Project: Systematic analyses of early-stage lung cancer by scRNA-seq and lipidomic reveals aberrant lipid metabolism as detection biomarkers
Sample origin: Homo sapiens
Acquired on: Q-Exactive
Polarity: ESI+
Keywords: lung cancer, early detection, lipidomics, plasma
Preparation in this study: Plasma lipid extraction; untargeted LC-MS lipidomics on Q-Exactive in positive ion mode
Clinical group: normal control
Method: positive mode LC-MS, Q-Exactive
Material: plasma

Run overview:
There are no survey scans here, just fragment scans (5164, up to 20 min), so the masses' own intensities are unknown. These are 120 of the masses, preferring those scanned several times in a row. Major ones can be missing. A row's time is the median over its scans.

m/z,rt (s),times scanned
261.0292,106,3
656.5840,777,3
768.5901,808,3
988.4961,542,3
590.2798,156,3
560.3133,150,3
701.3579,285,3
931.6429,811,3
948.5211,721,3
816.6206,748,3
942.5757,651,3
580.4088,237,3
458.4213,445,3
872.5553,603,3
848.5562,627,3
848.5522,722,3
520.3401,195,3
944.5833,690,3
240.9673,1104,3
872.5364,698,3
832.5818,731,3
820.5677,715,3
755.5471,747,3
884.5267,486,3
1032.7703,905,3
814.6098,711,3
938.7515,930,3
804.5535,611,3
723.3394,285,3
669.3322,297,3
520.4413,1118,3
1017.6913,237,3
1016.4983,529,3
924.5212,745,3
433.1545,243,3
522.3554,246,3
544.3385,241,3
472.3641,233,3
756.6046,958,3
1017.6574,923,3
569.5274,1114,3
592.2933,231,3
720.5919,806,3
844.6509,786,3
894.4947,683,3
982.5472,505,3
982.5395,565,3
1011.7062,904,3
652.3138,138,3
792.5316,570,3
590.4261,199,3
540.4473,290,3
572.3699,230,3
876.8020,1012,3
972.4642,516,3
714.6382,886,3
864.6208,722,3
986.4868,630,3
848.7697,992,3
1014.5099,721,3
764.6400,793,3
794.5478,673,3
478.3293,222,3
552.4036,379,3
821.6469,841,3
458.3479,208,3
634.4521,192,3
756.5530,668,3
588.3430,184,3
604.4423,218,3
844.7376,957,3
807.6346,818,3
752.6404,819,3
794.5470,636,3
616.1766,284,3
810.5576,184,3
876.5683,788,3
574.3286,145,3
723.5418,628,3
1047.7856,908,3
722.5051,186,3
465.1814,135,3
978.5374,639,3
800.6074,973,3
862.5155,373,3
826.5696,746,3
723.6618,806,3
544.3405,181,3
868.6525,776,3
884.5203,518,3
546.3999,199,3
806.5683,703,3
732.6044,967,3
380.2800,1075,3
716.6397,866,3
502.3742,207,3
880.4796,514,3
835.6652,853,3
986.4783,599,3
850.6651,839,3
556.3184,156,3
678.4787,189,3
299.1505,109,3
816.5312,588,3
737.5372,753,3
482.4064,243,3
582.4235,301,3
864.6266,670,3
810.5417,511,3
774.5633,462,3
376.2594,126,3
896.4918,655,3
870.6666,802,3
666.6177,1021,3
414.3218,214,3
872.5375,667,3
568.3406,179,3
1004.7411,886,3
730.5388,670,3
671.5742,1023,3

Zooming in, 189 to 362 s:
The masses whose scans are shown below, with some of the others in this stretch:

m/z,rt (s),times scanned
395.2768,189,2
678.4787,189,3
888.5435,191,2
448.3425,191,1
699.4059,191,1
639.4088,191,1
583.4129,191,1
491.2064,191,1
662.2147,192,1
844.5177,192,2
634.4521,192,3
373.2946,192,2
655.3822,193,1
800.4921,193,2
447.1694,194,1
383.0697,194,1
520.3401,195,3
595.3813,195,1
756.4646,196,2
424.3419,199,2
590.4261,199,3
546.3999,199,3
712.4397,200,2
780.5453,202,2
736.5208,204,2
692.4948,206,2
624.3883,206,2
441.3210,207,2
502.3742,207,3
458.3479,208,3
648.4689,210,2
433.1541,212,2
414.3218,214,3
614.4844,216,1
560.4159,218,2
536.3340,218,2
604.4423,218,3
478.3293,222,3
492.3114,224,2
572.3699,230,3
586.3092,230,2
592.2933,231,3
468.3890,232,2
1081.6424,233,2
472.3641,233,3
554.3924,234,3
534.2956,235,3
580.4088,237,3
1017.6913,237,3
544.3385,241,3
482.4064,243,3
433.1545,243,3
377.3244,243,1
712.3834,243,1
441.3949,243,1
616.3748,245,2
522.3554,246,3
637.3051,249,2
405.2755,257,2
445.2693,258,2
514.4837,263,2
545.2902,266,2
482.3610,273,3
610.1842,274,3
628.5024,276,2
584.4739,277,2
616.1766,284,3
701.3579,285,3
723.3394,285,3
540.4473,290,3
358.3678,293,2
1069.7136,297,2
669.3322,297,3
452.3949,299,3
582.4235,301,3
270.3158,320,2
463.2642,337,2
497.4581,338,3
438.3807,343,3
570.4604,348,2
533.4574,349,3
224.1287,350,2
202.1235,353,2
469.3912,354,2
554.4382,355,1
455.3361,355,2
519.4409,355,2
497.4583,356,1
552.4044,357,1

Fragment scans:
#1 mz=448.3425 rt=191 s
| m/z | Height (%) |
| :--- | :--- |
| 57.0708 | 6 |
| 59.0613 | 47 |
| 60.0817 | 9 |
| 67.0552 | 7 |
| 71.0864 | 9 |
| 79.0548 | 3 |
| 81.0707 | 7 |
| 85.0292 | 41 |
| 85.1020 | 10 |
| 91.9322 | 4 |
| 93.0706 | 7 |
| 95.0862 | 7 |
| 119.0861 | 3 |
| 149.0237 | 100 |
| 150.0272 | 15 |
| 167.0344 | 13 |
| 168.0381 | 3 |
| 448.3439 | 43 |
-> Tentative composition C27H46NO4+.
Annotated peaks:
  448.3439 C27H46NO4+ (precursor)
  167.0344 C8H7O4+
  149.0237 C8H5O3+
  95.0862 C7H11+
  93.0706 C7H9+
  85.1020 C6H13+
  85.0292 C4H5O2+
  81.0707 C6H9+
  71.0864 C5H11+
  67.0552 C5H7+
  60.0817 C3H10N+
  57.0708 C4H9+

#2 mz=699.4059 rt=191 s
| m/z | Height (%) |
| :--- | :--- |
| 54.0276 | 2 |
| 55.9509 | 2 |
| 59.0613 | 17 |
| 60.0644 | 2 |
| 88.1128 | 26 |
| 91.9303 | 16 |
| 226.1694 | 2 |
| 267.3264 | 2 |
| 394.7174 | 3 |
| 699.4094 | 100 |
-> Small ions: 88.1128 C5H14N+, 59.0613 C2H7N2+. No confident formula. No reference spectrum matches.

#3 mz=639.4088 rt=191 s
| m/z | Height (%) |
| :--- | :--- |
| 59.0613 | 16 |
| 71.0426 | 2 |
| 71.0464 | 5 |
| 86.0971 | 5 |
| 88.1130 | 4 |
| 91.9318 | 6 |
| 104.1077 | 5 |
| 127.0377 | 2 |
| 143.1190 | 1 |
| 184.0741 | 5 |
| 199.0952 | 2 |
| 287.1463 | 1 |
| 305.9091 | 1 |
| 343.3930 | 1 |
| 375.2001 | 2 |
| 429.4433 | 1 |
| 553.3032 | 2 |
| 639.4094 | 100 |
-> Small ions: 104.1077 C5H14NO+, 88.1130 C5H14N+, 86.0971 C5H12N+, 59.0613 C2H7N2+. No confident formula. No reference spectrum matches.

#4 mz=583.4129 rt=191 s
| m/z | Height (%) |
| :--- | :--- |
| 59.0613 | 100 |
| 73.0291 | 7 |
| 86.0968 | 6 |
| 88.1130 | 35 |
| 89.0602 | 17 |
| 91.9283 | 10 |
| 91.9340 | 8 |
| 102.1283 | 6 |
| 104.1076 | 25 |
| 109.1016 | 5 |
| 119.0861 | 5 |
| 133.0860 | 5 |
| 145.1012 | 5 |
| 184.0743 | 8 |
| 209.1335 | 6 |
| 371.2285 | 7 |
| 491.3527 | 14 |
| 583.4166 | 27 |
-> Tentative composition C40H55O3+. Much of the strong signal is not assigned to this ion.

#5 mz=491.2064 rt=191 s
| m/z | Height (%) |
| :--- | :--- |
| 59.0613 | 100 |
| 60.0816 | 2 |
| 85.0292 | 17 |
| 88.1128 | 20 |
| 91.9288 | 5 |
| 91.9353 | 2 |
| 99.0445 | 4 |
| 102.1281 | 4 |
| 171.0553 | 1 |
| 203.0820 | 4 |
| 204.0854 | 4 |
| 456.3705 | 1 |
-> Small ions: 88.1128 C5H14N+, 85.0292 C4H5O2+, 59.0613 C2H7N2+. No confident formula. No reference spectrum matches.

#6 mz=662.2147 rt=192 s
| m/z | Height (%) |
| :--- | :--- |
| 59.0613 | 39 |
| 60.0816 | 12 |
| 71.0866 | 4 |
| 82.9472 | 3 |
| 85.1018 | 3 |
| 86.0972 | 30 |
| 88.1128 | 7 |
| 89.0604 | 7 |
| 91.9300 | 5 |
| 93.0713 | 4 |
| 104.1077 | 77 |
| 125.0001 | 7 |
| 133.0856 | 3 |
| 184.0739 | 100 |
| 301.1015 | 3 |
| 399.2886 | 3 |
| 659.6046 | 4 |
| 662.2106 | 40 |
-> Small ions: 104.1077 C5H14NO+, 89.0604 C4H9O2+, 88.1128 C5H14N+, 86.0972 C5H12N+, 60.0816 C3H10N+, 59.0613 C2H7N2+. No confident formula. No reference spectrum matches.

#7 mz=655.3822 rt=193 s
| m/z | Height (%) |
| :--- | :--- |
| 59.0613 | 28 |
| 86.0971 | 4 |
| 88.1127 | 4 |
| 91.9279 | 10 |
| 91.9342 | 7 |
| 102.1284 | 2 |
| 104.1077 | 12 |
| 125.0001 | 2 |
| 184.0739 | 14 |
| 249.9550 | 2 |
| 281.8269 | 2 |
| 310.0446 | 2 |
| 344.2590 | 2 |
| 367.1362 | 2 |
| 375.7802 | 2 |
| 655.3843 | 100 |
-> Small ions: 104.1077 C5H14NO+, 102.1284 C6H16N+, 88.1127 C5H14N+, 86.0971 C5H12N+, 59.0613 C2H7N2+. No confident formula. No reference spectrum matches.

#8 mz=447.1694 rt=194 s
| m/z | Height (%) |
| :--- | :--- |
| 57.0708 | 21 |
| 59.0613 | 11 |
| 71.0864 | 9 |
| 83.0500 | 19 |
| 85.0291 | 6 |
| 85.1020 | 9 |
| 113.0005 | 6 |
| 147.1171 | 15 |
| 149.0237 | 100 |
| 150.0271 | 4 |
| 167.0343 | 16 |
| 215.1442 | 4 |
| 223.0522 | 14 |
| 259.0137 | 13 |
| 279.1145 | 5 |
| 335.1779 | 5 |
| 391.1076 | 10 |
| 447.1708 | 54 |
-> Precursor loses C4H8 to 391.1076. Small ions: 85.1020 C6H13+, 85.0291 C4H5O2+, 71.0864 C5H11+, 59.0613 C2H7N2+, 57.0708 C4H9+. No confident formula. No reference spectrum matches.

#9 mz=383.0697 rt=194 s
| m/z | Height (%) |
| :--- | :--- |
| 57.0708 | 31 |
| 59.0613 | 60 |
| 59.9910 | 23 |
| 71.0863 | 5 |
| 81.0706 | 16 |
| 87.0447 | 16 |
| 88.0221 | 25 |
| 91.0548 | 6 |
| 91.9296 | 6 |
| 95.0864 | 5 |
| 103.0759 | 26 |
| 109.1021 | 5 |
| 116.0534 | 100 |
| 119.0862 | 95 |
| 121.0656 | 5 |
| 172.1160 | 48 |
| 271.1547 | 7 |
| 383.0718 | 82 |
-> Small ions: 119.0862 C9H11+, 91.0548 C7H7+, 87.0447 C4H7O2+, 81.0706 C6H9+, 71.0863 C5H11+, 59.0613 C2H7N2+, 57.0708 C4H9+. Ranked ion formulas (unconfirmed): C19H15N2O5S+, score 0.15; C11H19N4O7S2+, score 0.12. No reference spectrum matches.

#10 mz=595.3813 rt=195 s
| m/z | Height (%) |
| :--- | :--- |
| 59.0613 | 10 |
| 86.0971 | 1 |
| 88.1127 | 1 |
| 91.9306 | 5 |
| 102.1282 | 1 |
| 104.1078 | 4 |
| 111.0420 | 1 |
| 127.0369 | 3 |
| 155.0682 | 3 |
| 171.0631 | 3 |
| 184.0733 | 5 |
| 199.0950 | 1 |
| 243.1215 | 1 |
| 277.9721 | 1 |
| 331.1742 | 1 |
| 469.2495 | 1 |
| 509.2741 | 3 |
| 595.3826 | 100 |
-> Small ions: 104.1078 C5H14NO+, 102.1282 C6H16N+, 88.1127 C5H14N+, 86.0971 C5H12N+, 59.0613 C2H7N2+. No confident formula. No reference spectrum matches.

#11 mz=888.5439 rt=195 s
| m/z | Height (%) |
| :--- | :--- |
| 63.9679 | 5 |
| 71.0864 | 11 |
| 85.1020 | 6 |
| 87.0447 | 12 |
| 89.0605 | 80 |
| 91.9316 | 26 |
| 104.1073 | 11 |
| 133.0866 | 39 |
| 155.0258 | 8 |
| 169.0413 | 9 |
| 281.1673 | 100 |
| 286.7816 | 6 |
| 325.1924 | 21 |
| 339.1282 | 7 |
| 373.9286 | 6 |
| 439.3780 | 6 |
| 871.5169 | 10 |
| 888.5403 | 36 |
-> Small ions: 104.1073 C5H14NO+, 89.0605 C4H9O2+, 87.0447 C4H7O2+, 85.1020 C6H13+, 71.0864 C5H11+. No confident formula. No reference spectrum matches.

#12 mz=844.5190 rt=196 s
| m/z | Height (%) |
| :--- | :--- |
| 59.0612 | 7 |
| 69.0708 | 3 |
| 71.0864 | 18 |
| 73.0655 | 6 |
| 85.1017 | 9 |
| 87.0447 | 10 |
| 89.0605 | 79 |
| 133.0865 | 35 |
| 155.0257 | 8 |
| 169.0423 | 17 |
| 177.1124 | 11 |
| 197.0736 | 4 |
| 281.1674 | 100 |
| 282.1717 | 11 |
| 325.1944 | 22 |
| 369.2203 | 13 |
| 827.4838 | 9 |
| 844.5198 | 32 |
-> Small ions: 89.0605 C4H9O2+, 87.0447 C4H7O2+, 85.1017 C6H13+, 71.0864 C5H11+, 59.0612 C2H7N2+. No confident formula. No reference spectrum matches.

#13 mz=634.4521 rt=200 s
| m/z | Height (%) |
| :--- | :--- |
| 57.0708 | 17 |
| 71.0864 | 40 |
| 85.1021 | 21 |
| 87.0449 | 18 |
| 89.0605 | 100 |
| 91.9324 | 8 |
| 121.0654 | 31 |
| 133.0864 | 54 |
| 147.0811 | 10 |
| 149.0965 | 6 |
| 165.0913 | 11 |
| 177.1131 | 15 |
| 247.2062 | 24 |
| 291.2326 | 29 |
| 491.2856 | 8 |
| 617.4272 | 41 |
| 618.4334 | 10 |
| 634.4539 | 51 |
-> Nonoxynol-9, C33H60O10, [M+NH4]+, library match (level 2). SMILES CCCCCCCCCc1ccc(OCCOCCOCCOCCOCCOCCOCCOCCOCCO)cc1.
Annotated peaks:
  634.4539 C33H64NO10+ (precursor)
  617.4272 C33H61O10+ loss of NH3
  491.2856 C24H43O10+ (*c1ccc(OCCOCCOCCOCCOCCOCCOCCOCCOCCO)cc1)
  291.2326 C19H31O2+ (*CCOCCOc1ccc(CCCCCCCCC)cc1)
  247.2062 C17H27O+ (*CCOc1ccc(CCCCCCCCC)cc1)
  177.1131 C8H17O4+ (*CCOCCOCCOCCO)
  165.0913 C10H13O2+
  149.0965 C10H13O+
  147.0811 C10H11O+
  133.0864 C6H13O3+ (*CCOCCOCCO)
  121.0654 C8H9O+
  89.0605 C4H9O2+ (*CCOCCO)
  87.0449 C4H7O2+
  85.1021 C6H13+ (*CCCCCC)
  71.0864 C5H11+ (*CCCCC)
  57.0708 C4H9+ (*CCCC)

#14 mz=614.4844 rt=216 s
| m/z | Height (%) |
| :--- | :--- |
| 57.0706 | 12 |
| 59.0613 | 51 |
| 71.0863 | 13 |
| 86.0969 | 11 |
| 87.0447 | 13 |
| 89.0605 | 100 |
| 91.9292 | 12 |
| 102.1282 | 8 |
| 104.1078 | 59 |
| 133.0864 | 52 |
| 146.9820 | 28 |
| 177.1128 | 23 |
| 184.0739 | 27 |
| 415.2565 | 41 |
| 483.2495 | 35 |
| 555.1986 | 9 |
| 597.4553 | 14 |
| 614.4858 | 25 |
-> The ion is C31H68NO10+. Class: Organooxygen compounds.
Annotated peaks:
  614.4858 C31H68NO10+ (precursor)
  415.2565 C18H39O10+ loss of C13H29N
  177.1128 C8H17O4+
  133.0864 C6H13O3+
  89.0605 C4H9O2+
  87.0447 C4H7O2+
  71.0863 C5H11+
  57.0706 C4H9+

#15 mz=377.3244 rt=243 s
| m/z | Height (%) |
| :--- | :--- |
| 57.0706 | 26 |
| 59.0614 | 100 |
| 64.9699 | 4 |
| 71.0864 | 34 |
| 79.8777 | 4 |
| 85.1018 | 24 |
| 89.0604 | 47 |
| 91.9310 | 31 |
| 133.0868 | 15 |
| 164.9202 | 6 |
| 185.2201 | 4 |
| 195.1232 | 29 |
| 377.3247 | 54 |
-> Small ions: 89.0604 C4H9O2+, 85.1018 C6H13+, 71.0864 C5H11+, 59.0614 C2H7N2+, 57.0706 C4H9+. No confident formula. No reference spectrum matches.

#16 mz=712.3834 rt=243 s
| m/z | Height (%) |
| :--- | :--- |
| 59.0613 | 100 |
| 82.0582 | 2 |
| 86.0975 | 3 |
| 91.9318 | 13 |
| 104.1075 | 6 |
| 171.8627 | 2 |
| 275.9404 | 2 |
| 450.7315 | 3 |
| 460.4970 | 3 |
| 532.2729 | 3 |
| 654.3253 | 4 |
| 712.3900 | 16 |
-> Small ions: 104.1075 C5H14NO+, 59.0613 C2H7N2+. No confident formula. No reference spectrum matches.

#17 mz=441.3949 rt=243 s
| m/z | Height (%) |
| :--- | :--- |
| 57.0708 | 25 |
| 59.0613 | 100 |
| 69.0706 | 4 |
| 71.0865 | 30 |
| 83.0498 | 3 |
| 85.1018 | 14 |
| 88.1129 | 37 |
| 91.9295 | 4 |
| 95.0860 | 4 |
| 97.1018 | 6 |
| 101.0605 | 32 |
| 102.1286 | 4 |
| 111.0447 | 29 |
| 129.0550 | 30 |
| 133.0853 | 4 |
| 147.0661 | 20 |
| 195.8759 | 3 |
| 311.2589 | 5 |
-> Likely formula C27H52O4 ([M+H]+, ion C27H53O4+). Class: Fatty Acyls.
Possible structures for C27H52O4 [M+H]+ (probability):
  CCCCCCCCCCCCCOC(=O)CCCCC(=O)OCCCCCCCC (in silico) (0.14)
  none of these (0.86)
Annotated peaks:
  311.2589 C19H35O3+ loss of C8H18O
  147.0661 C6H11O4+
  129.0550 C6H9O3+
  111.0447 C6H7O2+
  101.0605 C5H9O2+
  97.1018 C7H13+
  95.0860 C7H11+
  85.1018 C6H13+
  71.0865 C5H11+
  57.0708 C4H9+

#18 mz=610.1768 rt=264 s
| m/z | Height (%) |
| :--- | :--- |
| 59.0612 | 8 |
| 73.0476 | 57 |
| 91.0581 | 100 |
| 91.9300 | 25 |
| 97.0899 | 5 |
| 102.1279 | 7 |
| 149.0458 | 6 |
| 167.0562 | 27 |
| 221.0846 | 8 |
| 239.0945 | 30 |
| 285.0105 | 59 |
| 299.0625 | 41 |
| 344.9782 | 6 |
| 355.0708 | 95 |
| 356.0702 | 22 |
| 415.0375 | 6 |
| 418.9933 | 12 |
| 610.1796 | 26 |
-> Likely siloxane background ion.

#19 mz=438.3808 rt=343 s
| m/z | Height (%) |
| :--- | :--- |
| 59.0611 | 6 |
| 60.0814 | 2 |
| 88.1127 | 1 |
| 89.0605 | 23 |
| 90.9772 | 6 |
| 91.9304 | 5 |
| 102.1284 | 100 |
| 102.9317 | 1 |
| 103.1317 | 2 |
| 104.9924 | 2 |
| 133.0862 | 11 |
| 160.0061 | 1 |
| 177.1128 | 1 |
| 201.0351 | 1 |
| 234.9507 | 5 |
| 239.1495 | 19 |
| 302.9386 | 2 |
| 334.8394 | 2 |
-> Tentative composition C23H52NO6+. Class: Organooxygen compounds.
Annotated peaks:
  239.1495 C10H23O6+ loss of C13H29N

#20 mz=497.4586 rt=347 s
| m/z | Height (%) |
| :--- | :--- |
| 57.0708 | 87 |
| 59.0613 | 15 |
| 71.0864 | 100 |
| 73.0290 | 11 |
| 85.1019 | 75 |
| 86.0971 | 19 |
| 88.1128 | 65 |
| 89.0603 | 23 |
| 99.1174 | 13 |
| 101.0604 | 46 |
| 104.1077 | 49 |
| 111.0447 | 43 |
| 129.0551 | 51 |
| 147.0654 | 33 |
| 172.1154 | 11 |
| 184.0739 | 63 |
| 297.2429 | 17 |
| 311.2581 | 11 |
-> Small ions: 104.1077 C5H14NO+, 99.1174 C7H15+, 89.0603 C4H9O2+, 88.1128 C5H14N+, 86.0971 C5H12N+, 85.1019 C6H13+, 73.0290 C3H5O2+, 71.0864 C5H11+, 59.0613 C2H7N2+, 57.0708 C4H9+. No confident formula. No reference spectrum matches.

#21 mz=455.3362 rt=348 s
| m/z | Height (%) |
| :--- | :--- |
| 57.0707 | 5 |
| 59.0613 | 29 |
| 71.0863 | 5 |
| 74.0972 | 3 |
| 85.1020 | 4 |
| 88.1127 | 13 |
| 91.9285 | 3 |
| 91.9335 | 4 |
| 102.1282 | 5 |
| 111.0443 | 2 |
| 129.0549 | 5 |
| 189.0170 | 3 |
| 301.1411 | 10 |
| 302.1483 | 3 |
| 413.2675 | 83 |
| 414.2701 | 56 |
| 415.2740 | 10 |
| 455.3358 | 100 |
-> Small ions: 102.1282 C6H16N+, 88.1127 C5H14N+, 85.1020 C6H13+, 71.0863 C5H11+, 59.0613 C2H7N2+, 57.0707 C4H9+. No confident formula. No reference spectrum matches.

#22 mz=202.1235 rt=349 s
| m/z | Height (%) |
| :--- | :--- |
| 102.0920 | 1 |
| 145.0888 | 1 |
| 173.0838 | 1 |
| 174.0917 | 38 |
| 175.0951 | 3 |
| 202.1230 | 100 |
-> [M+H]+ of C13H15NO; best candidate, uncertain: 6-ethoxy-2,4-dimethylquinoline, CCOc1ccc2nc(C)cc(C)c2c1. Class: Quinolines and derivatives.
Possible structures for C13H15NO [M+H]+ (probability):
  6-ethoxy-2,4-dimethylquinoline, CCOc1ccc2nc(C)cc(C)c2c1 (0.67)
  none of these (0.33)
Annotated peaks:
  202.1230 C13H16NO+ (precursor)
  174.0917 C11H12NO+ loss of C2H4

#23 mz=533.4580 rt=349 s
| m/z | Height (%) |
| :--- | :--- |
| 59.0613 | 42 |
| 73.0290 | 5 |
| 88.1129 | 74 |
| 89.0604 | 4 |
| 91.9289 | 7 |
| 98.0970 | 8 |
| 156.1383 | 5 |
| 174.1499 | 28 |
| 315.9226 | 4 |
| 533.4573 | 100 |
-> The ion is C32H62NaO4+. This ion alone may not settle the call. Much of the strong signal is not assigned to this ion.

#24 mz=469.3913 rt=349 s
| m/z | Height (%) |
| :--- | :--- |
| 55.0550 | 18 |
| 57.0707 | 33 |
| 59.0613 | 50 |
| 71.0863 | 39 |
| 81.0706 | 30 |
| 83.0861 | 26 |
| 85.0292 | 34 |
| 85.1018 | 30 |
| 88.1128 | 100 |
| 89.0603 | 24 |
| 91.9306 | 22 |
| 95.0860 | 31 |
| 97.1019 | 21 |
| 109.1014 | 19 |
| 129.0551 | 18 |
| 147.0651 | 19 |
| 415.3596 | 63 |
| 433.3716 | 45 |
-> Tentative composition C28H53O5+. A better scan would help confirm this.
Annotated peaks:
  433.3716 C28H49O3+ loss of 2 H2O
  415.3596 C28H47O2+ loss of 3 H2O
  147.0651 C6H11O4+
  129.0551 C6H9O3+
  109.1014 C8H13+
  97.1019 C7H13+
  95.0860 C7H11+
  85.1018 C6H13+
  85.0292 C4H5O2+
  83.0861 C6H11+
  81.0706 C6H9+
  71.0863 C5H11+
  57.0707 C4H9+
  55.0550 C4H7+

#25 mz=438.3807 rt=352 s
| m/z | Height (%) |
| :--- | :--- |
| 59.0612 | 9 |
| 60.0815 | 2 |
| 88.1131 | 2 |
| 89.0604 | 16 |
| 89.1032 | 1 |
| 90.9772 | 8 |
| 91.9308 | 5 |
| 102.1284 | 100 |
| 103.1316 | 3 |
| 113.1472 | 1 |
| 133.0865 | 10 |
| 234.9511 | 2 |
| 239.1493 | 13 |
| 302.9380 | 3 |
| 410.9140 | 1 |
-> Tentative composition C23H52NO6+. Class: Organooxygen compounds.
Annotated peaks:
  239.1493 C10H23O6+ loss of C13H29N

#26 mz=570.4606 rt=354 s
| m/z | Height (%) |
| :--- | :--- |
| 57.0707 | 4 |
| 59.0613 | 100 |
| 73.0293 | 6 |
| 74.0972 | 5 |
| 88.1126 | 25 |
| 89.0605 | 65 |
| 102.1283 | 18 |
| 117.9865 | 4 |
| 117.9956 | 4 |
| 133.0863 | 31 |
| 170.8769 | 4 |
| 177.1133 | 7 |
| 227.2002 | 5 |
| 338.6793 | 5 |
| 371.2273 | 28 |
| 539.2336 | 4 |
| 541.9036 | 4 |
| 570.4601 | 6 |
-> Small ions: 102.1283 C6H16N+, 89.0605 C4H9O2+, 88.1126 C5H14N+, 73.0293 C3H5O2+, 59.0613 C2H7N2+. No confident formula. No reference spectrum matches.

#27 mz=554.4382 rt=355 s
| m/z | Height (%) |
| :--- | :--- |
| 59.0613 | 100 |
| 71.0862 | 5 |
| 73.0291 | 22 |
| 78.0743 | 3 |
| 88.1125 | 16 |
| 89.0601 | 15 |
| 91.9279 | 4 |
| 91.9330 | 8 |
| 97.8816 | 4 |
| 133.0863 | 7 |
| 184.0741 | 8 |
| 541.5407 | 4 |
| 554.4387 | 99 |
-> Small ions: 89.0601 C4H9O2+, 88.1125 C5H14N+, 73.0291 C3H5O2+, 59.0613 C2H7N2+. No confident formula. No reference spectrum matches.

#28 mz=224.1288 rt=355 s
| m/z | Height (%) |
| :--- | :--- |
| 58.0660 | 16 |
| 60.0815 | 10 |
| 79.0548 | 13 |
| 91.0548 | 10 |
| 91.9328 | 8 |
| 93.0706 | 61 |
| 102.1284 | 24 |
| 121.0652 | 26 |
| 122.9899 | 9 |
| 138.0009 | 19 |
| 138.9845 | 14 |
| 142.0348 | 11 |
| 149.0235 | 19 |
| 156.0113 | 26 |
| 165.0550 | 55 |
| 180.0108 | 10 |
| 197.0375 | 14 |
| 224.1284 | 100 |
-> Tentative composition C12H18NO3+.
Annotated peaks:
  224.1284 C12H18NO3+ (precursor)
  165.0550 C9H9O3+ loss of C3H9N
  121.0652 C8H9O+ loss of C4H9NO2
  93.0706 C7H9+ loss of C5H9NO3
  91.0548 C7H7+ loss of C5H11NO3
  79.0548 C6H7+ loss of C6H11NO3
  60.0815 C3H10N+ loss of C9H8O3
  58.0660 C3H8N+ loss of C9H10O3

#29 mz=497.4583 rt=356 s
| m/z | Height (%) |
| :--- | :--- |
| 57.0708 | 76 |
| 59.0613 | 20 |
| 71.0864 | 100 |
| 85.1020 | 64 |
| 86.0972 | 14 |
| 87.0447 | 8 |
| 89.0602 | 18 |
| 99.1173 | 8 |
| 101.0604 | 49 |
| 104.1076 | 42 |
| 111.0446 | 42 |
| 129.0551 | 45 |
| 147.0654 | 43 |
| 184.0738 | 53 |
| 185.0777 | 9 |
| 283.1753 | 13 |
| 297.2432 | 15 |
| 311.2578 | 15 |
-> Small ions: 104.1076 C5H14NO+, 99.1173 C7H15+, 89.0602 C4H9O2+, 87.0447 C4H7O2+, 86.0972 C5H12N+, 85.1020 C6H13+, 71.0864 C5H11+, 59.0613 C2H7N2+, 57.0708 C4H9+. No confident formula. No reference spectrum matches.

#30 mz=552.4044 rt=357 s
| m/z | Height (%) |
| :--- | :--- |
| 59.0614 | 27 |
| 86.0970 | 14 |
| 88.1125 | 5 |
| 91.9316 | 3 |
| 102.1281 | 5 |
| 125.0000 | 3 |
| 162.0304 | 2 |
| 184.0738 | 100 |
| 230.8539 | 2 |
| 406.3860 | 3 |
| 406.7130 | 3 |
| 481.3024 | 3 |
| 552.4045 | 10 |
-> Likely the lipid PC O-20:0 (C28H58NO7P, [M+H]+).
Annotated peaks:
  552.4045 C28H59NO7P+ (precursor)
  184.0738 C5H15NO4P+
  102.1281 C6H16N+
  88.1125 C5H14N+
  86.0970 C5H12N+

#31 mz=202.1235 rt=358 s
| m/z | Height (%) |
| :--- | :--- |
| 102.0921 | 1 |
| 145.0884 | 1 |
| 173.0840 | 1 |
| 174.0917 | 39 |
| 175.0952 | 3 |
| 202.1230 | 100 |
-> [M+H]+ of C13H15NO; best candidate, uncertain: 6-ethoxy-2,4-dimethylquinoline, CCOc1ccc2nc(C)cc(C)c2c1.
Possible structures for C13H15NO [M+H]+ (probability):
  6-ethoxy-2,4-dimethylquinoline, CCOc1ccc2nc(C)cc(C)c2c1 (0.67)
  none of these (0.33)
Annotated peaks:
  202.1230 C13H16NO+ (precursor)
  174.0917 C11H12NO+ loss of C2H4

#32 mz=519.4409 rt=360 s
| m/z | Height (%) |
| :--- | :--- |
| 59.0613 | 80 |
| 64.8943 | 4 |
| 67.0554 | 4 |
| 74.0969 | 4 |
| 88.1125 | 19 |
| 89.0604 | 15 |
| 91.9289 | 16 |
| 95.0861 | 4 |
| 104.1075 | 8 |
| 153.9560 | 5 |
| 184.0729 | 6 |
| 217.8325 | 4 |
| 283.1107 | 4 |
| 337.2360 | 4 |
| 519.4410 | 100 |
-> Tentative composition C31H60NaO4+. This ion alone may not settle the call.

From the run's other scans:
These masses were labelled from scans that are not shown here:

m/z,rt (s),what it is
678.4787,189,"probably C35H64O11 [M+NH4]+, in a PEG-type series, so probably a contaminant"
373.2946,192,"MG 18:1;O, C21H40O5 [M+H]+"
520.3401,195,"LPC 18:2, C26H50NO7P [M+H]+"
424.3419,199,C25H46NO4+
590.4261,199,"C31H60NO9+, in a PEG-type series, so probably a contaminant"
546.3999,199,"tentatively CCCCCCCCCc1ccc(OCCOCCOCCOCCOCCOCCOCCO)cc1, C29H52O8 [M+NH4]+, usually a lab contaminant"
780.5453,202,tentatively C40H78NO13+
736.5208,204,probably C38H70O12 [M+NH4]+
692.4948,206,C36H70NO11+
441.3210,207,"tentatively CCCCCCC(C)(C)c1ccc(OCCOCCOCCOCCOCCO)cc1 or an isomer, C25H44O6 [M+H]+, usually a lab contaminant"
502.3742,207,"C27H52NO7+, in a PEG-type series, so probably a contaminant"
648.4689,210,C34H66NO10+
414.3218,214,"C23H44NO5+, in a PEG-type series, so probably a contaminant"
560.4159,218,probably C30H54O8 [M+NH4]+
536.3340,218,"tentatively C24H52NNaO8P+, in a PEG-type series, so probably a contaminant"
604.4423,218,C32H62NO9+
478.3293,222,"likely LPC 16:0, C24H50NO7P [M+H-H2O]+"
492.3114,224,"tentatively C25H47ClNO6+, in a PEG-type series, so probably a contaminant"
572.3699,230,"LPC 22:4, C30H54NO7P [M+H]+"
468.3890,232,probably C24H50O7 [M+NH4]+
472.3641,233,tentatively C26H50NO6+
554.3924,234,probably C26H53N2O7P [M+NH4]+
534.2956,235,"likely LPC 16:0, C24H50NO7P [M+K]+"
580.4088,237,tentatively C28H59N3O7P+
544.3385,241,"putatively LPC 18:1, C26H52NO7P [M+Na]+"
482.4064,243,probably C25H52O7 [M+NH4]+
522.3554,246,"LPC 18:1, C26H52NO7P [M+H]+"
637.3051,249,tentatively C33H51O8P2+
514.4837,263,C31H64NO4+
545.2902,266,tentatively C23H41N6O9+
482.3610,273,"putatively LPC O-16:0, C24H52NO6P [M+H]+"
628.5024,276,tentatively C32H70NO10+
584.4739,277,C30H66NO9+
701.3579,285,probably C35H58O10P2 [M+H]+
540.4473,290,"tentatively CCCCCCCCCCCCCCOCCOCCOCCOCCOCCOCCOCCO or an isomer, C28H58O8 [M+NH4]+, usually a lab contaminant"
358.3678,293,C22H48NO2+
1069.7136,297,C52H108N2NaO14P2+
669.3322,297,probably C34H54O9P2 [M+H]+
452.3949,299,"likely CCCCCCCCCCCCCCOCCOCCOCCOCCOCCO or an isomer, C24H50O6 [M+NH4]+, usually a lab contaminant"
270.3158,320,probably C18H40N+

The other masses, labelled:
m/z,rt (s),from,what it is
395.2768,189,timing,probably [M+Na]+ of the molecule that gives 373.2946 (MG 18:1;O)
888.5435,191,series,"probably an ethoxylated polymer, one of a series with steps of C2H4O"
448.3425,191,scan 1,tentatively C27H46NO4+
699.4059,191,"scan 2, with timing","probably [M+K]+ of the molecule that gives 678.4787 (C35H64O11), in a PEG-type series, so probably a contaminant"
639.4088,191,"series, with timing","probably [M+Na]+ of the molecule that gives 634.4521 (putatively Nonoxynol-9), usually a lab contaminant"
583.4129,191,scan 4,tentatively C40H55O3+ (the spectrum may be mixed)
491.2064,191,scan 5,unlabelled
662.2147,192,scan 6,unlabelled
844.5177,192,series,"probably an ethoxylated polymer, one of a series with steps of C2H4O"
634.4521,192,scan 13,"putatively Nonoxynol-9, C33H60O10 [M+NH4]+, usually a lab contaminant"
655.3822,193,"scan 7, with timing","probably [M+K]+ of the molecule that gives 634.4521 (putatively Nonoxynol-9), usually a lab contaminant"
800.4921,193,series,"probably an ethoxylated polymer, one of a series with steps of C2H4O"
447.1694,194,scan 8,unlabelled
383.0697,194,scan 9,unlabelled
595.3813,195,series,"probably an ethoxylated polymer, one of a series with steps of C2H4O"
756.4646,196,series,"probably an ethoxylated polymer, one of a series with steps of C2H4O"
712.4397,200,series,"probably an ethoxylated polymer, one of a series with steps of C2H4O"
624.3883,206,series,"probably an ethoxylated polymer, one of a series with steps of C2H4O"
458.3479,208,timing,"probably [M+NH4]+ of the molecule that gives 441.3210 (tentatively CCCCCCC(C)(C)c1ccc(OCCOCCOCCOCCOCCO)cc1 or an isomer), usually a lab contaminant"
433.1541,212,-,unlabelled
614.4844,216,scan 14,C31H68NO10+
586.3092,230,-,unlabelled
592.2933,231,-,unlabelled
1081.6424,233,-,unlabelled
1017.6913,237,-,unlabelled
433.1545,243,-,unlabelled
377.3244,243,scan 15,unlabelled
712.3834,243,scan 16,unlabelled
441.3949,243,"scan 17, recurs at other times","probably C27H52O4 [M+H]+ (perhaps background, or a peak's tail)"
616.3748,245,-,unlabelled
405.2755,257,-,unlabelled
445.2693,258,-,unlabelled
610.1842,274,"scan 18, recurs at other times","probably a siloxane background ion (perhaps background, or a peak's tail)"
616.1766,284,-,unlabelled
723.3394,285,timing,probably [M+Na]+ of the molecule that gives 701.3579 (C35H58O10P2)
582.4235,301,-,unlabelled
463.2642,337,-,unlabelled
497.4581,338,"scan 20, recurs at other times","unlabelled (perhaps background, or a peak's tail)"
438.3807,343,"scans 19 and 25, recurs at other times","tentatively C23H52NO6+ (perhaps background, or a peak's tail)"
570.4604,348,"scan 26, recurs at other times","unlabelled (perhaps background, or a peak's tail)"
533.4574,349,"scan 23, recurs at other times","probably C32H62NaO4+ (the spectrum may be mixed) (perhaps background, or a peak's tail)"
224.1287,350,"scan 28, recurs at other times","tentatively C12H18NO3+ (perhaps background, or a peak's tail)"
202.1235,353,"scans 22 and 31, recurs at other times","tentatively 6-ethoxy-2,4-dimethylquinoline, C13H15NO [M+H]+ (perhaps background, or a peak's tail)"
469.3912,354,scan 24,tentatively C28H53O5+
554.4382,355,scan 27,unlabelled
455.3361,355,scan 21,unlabelled
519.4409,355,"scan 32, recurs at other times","tentatively C31H60NaO4+ (perhaps background, or a peak's tail)"
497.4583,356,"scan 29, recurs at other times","unlabelled (perhaps background, or a peak's tail)"
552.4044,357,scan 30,"likely PC O-20:0, C28H58NO7P [M+H]+"

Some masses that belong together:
- At 189 s, 2 masses probably come from one molecule, C35H64O11, in a PEG-type series, so probably a contaminant: 678.4787 [M+NH4]+ and 699.4059 [M+K]+.
- At 192 s, 3 masses probably come from one molecule, putatively Nonoxynol-9 (C33H60O10), usually a lab contaminant: 634.4521 [M+NH4]+, 639.4088 [M+Na]+ and 655.3822 [M+K]+.
- At 192 s, 2 masses probably come from one molecule, MG 18:1;O (C21H40O5): 373.2946 [M+H]+ and 395.2768 [M+Na]+.
- At 207 s, 2 masses probably come from one molecule, tentatively CCCCCCC(C)(C)c1ccc(OCCOCCOCCOCCOCCO)cc1 or an isomer (C25H44O6), usually a lab contaminant: 441.3210 [M+H]+ and 458.3479 [M+NH4]+.
- At 285 s, 2 masses probably come from one molecule, C35H58O10P2: 701.3579 [M+H]+ and 723.3394 [M+Na]+.